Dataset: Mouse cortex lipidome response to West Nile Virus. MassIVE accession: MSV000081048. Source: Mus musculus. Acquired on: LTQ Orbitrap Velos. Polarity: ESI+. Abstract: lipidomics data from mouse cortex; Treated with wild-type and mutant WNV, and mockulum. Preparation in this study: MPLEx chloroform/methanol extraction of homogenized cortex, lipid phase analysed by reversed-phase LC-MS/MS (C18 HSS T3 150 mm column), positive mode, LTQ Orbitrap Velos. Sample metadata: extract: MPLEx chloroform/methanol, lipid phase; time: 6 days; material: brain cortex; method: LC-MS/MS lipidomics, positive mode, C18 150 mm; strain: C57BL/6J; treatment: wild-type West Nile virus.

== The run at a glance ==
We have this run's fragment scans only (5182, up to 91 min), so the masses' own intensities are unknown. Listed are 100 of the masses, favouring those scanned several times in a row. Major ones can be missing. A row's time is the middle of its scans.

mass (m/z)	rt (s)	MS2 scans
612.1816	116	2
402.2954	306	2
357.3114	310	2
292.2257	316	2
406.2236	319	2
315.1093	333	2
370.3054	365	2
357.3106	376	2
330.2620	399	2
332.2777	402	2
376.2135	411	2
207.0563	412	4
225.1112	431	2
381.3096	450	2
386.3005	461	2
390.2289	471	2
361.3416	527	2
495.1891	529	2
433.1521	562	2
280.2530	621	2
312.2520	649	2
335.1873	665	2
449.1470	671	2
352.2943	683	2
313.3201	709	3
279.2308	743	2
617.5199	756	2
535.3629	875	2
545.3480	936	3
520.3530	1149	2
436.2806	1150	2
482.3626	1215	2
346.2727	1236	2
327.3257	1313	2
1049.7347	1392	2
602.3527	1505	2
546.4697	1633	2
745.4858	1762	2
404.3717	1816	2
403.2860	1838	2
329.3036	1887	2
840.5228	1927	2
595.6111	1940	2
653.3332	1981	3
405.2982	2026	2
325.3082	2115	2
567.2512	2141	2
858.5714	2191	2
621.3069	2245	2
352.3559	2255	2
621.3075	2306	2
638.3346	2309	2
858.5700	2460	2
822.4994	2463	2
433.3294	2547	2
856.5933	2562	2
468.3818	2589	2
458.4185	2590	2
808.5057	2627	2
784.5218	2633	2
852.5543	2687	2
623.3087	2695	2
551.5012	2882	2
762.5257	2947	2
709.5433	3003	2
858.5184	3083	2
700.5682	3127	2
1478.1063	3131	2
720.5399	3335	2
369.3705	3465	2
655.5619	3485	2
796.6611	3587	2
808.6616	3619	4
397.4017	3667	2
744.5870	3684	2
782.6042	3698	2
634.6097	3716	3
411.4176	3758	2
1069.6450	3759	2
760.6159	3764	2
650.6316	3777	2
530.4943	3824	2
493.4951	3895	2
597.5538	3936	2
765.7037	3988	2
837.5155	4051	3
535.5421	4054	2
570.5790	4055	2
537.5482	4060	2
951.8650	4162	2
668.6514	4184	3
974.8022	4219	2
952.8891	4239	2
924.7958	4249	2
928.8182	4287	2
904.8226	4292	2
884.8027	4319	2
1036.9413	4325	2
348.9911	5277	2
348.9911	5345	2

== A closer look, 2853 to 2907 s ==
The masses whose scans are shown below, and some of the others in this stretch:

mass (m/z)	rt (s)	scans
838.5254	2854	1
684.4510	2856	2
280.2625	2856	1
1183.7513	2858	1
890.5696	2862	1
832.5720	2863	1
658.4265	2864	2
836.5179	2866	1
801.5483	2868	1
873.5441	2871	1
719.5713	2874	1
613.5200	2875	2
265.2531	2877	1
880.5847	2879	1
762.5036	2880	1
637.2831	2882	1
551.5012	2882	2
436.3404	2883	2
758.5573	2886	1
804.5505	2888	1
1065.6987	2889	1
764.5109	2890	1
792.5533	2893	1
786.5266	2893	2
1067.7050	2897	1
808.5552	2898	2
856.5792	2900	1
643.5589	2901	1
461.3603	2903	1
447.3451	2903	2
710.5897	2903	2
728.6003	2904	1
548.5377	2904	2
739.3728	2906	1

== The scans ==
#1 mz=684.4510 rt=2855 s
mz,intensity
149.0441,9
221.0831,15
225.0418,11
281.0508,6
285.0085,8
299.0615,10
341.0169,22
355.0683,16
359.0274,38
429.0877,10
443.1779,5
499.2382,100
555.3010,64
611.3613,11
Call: Likely siloxane background ion.

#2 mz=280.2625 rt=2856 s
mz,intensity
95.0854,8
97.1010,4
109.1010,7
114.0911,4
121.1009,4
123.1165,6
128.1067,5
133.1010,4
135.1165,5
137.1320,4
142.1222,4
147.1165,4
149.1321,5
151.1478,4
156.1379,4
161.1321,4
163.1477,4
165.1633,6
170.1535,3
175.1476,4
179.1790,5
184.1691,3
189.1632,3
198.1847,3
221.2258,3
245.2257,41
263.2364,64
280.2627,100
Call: Ion formula C18H34NO+; adduct and structure open.
Peak assignments:
95.0854 C7H11+
97.1010 C7H13+
109.1010 C8H13+
114.0911 C6H12NO+
121.1009 C9H13+
123.1165 C9H15+
128.1067 C7H14NO+
133.1010 C10H13+
135.1165 C10H15+
137.1320 C10H17+
142.1222 C8H16NO+
147.1165 C11H15+
149.1321 C11H17+
151.1478 C11H19+
156.1379 C9H18NO+
163.1477 C12H19+
165.1633 C12H21+
170.1535 C10H20NO+
179.1790 C13H23+
184.1691 C11H22NO+ (C7H12 lost)
198.1847 C12H24NO+ (C6H10 lost)
221.2258 C16H29+ (C2H5NO lost)
245.2257 C18H29+ (H2O + NH3 lost)
263.2364 C18H31O+ (NH3 lost)
280.2627 C18H34NO+ (precursor)

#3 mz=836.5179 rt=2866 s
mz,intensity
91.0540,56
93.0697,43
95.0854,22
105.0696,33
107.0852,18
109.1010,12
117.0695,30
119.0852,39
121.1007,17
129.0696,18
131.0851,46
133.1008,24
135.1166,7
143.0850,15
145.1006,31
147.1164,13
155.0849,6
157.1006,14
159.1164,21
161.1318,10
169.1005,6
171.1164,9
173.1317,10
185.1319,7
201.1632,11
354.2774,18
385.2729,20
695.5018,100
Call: PE 44:12, C49H74NO8P, [M+H]+; phosphatidylethanolamine by its class-specific fragments. Sum composition; the individual chains are not resolved.
Peak assignments:
91.0540 C7H7+
93.0697 C7H9+
95.0854 C7H11+
105.0696 C8H9+
107.0852 C8H11+
109.1010 C8H13+
117.0695 C9H9+
119.0852 C9H11+
121.1007 C9H13+
129.0696 C10H9+
131.0851 C10H11+
133.1008 C10H13+
135.1166 C10H15+
143.0850 C11H11+
145.1006 C11H13+
147.1164 C11H15+
155.0849 C12H11+
157.1006 C12H13+
159.1164 C12H15+
161.1318 C12H17+
169.1005 C13H13+
171.1164 C13H15+
173.1317 C13H17+
185.1319 C14H17+
201.1632 C15H21+
385.2729 C25H37O3+
695.5018 C47H67O4+

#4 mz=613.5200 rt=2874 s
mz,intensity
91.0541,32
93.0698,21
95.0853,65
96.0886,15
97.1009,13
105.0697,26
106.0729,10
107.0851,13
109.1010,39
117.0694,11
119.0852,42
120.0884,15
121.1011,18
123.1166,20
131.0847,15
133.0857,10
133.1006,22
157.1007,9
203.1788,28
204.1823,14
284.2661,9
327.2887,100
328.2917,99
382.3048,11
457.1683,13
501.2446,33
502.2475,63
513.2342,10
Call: By mass alone: 157.1007 C12H13+, 133.1006 C10H13+, 133.0857 C6H13O3+, 131.0847 C10H11+, 123.1166 C9H15+, 121.1011 C9H13+, 119.0852 C9H11+, 117.0694 C9H9+, 109.1010 C8H13+, 107.0851 C8H11+, 105.0697 C8H9+, 97.1009 C7H13+, 95.0853 C7H11+, 93.0698 C7H9+, 91.0541 C7H7+. Commonly read as 91.0541 (benzyl or tropylium), though other structures fit. No formula scored well. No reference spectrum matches.

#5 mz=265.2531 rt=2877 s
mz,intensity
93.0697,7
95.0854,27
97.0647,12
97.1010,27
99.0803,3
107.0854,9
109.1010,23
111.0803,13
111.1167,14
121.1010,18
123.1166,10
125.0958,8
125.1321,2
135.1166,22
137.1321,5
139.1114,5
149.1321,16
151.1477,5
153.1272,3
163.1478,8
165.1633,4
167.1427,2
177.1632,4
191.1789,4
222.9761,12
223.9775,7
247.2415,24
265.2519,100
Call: By mass alone: 167.1427 C11H19O+, 165.1633 C12H21+, 163.1478 C12H19+, 153.1272 C10H17O+, 151.1477 C11H19+, 149.1321 C11H17+, 139.1114 C9H15O+, 137.1321 C10H17+, 135.1166 C10H15+, 125.1321 C9H17+, 125.0958 C8H13O+, 123.1166 C9H15+, 121.1010 C9H13+, 111.1167 C8H15+, 111.0803 C7H11O+, 109.1010 C8H13+, 107.0854 C8H11+, 99.0803 C6H11O+, 97.1010 C7H13+, 97.0647 C6H9O+, 95.0854 C7H11+, 93.0697 C7H9+. No formula scored well. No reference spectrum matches.

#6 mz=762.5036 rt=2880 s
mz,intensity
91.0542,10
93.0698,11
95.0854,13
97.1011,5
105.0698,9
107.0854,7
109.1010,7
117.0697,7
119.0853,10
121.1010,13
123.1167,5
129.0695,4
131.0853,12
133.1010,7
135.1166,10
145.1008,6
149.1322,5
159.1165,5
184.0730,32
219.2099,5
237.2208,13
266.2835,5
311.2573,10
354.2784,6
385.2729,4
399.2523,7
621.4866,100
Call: Ion formula C43H73NO8P+; adduct and structure open. Class: Glycerophospholipids.
Peak assignments:
91.0542 C7H7+
93.0698 C7H9+
95.0854 C7H11+
97.1011 C7H13+
105.0698 C8H9+
107.0854 C8H11+
109.1010 C8H13+
117.0697 C9H9+
119.0853 C9H11+
121.1010 C9H13+
123.1167 C9H15+
129.0695 C10H9+
131.0853 C10H11+
133.1010 C10H13+
135.1166 C10H15+
145.1008 C11H13+
149.1322 C11H17+
159.1165 C12H15+
184.0730 C5H15NO4P+
219.2099 C16H27+
237.2208 C16H29O+
266.2835 C18H36N+
311.2573 C19H35O3+
354.2784 C24H36NO+
385.2729 C25H37O3+
399.2523 C25H35O4+
621.4866 C41H65O4+

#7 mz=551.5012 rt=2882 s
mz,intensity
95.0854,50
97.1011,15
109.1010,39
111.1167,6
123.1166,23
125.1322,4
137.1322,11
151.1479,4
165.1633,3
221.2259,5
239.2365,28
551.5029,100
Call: Ion formula C35H67O4+; adduct and structure open.
Peak assignments:
95.0854 C7H11+
97.1011 C7H13+
109.1010 C8H13+
111.1167 C8H15+
123.1166 C9H15+
125.1322 C9H17+
137.1322 C10H17+
151.1479 C11H19+
165.1633 C12H21+
221.2259 C16H29+
239.2365 C16H31O+
551.5029 C35H67O4+ (precursor)

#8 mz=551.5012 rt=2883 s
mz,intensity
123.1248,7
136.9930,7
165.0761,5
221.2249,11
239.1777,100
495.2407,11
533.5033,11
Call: Tentative composition C35H67O4+.
Peak assignments:
221.2249 C16H29+
239.1777 C18H23+

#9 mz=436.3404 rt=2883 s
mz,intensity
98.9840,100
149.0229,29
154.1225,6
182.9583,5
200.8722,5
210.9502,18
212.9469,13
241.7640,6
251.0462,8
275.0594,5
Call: Tentative composition C26H46NO4+. Much of the strong signal is not assigned to this ion.

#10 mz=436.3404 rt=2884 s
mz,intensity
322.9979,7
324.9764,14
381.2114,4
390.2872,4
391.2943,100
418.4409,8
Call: Tentative composition C26H46NO4+. This scan alone may not settle the call. Much of the strong signal is not assigned to this ion.

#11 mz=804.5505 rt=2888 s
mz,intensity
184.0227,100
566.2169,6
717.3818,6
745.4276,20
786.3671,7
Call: Probably PC 38:7, C46H78NO8P, as [M+H]+.
Peak assignments:
184.0227 C7H6NO5+

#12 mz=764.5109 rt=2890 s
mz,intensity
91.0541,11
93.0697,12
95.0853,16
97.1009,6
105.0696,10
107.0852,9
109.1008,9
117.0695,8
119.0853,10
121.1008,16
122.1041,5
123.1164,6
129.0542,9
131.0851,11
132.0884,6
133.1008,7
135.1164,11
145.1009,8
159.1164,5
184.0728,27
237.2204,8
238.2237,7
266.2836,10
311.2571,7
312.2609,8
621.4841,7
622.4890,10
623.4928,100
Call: Mass differences fit C2H8NO4P to 623.4928. By mass alone: 145.1009 C11H13+, 135.1164 C10H15+, 133.1008 C10H13+, 131.0851 C10H11+, 129.0542 C6H9O3+, 123.1164 C9H15+, 121.1008 C9H13+, 119.0853 C9H11+, 117.0695 C9H9+, 109.1008 C8H13+, 107.0852 C8H11+, 105.0696 C8H9+, 97.1009 C7H13+, 95.0853 C7H11+, 93.0697 C7H9+, 91.0541 C7H7+. No formula scored well. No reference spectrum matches.

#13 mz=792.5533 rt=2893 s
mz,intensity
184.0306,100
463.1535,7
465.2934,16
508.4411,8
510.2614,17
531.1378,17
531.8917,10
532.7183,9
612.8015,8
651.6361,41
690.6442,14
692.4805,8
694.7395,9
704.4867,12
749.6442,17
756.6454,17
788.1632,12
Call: Tentative composition C45H79NO8P+. This scan alone may not settle the call.

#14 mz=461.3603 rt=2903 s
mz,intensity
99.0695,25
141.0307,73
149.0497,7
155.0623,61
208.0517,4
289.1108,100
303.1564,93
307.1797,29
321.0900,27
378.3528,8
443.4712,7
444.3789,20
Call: Ion formula C29H49O4+; adduct and structure open. This scan alone may not settle the call. Much of the strong signal is not assigned to this ion.

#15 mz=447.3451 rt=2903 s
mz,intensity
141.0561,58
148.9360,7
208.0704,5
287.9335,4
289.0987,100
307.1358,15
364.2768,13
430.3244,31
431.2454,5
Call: Tentative composition C28H47O4+. This scan alone may not settle the call. Much of the strong signal is not assigned to this ion.

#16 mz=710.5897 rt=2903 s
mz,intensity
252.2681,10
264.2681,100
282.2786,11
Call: Likely formula C42H81NO8 ([M+H-H2O]+, ion C42H80NO7+).
Peak assignments:
252.2681 C17H34N+
264.2681 C18H34N+
282.2786 C18H36NO+

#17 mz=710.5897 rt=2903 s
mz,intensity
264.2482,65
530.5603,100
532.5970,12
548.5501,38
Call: Ion formula C42H80NO7+; adduct and structure open. This scan alone may not settle the call.

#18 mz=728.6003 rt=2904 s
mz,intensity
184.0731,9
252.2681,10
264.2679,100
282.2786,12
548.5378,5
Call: The fragments point to hexosylceramide: HexCer 18:1;O2/18:0, C42H81NO8, [M+H]+. Double-bond positions are not determined.
Peak assignments:
252.2681 C17H34N+
264.2679 C18H34N+
282.2786 C18H36NO+
548.5378 C36H70NO2+

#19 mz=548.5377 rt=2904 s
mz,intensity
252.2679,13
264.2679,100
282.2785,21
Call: Lipid: Cer 18:1;O2/18:0 (C36H71NO3, [M+H-H2O]+).
Peak assignments:
252.2679 C17H34N+
264.2679 C18H34N+
282.2785 C18H36NO+

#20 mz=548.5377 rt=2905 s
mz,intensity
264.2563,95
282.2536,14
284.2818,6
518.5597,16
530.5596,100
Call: Ion formula C36H70NO2+; adduct and structure open. This scan alone may not settle the call. Much of the strong signal is not assigned to this ion.

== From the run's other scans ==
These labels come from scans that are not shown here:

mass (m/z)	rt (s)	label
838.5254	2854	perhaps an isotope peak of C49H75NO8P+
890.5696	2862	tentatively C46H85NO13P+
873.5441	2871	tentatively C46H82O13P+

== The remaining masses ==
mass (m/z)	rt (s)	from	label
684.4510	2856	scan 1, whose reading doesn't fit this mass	no label
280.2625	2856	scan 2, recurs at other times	C18H34NO+ (perhaps background, or a peak's tail)
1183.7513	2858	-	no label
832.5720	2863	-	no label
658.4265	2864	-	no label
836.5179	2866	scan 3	PE 44:12, C49H74NO8P [M+H]+
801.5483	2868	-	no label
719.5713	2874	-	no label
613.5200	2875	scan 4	no label
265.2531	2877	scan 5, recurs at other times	no label (perhaps background, or a peak's tail)
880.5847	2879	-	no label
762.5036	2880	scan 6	C43H73NO8P+
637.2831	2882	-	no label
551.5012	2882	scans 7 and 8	C35H67O4+
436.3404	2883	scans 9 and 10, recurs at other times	tentatively C26H46NO4+ (the spectrum may be mixed) (perhaps background, or a peak's tail)
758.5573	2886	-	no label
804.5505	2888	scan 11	likely PC 38:7, C46H78NO8P [M+H]+
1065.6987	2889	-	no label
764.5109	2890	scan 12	no label
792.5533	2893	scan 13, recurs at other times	tentatively C45H79NO8P+ (perhaps background, or a peak's tail)
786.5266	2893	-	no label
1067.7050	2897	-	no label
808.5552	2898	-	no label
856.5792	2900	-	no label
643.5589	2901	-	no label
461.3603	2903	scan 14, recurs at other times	probably C29H49O4+ (the spectrum may be mixed) (perhaps background, or a peak's tail)
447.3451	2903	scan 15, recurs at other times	tentatively C28H47O4+ (the spectrum may be mixed) (perhaps background, or a peak's tail)
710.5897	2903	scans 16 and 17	probably C42H81NO8 [M+H-H2O]+
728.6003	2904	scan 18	HexCer 18:1;O2/18:0, C42H81NO8 [M+H]+
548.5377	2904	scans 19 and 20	Cer 18:1;O2/18:0, C36H71NO3 [M+H-H2O]+
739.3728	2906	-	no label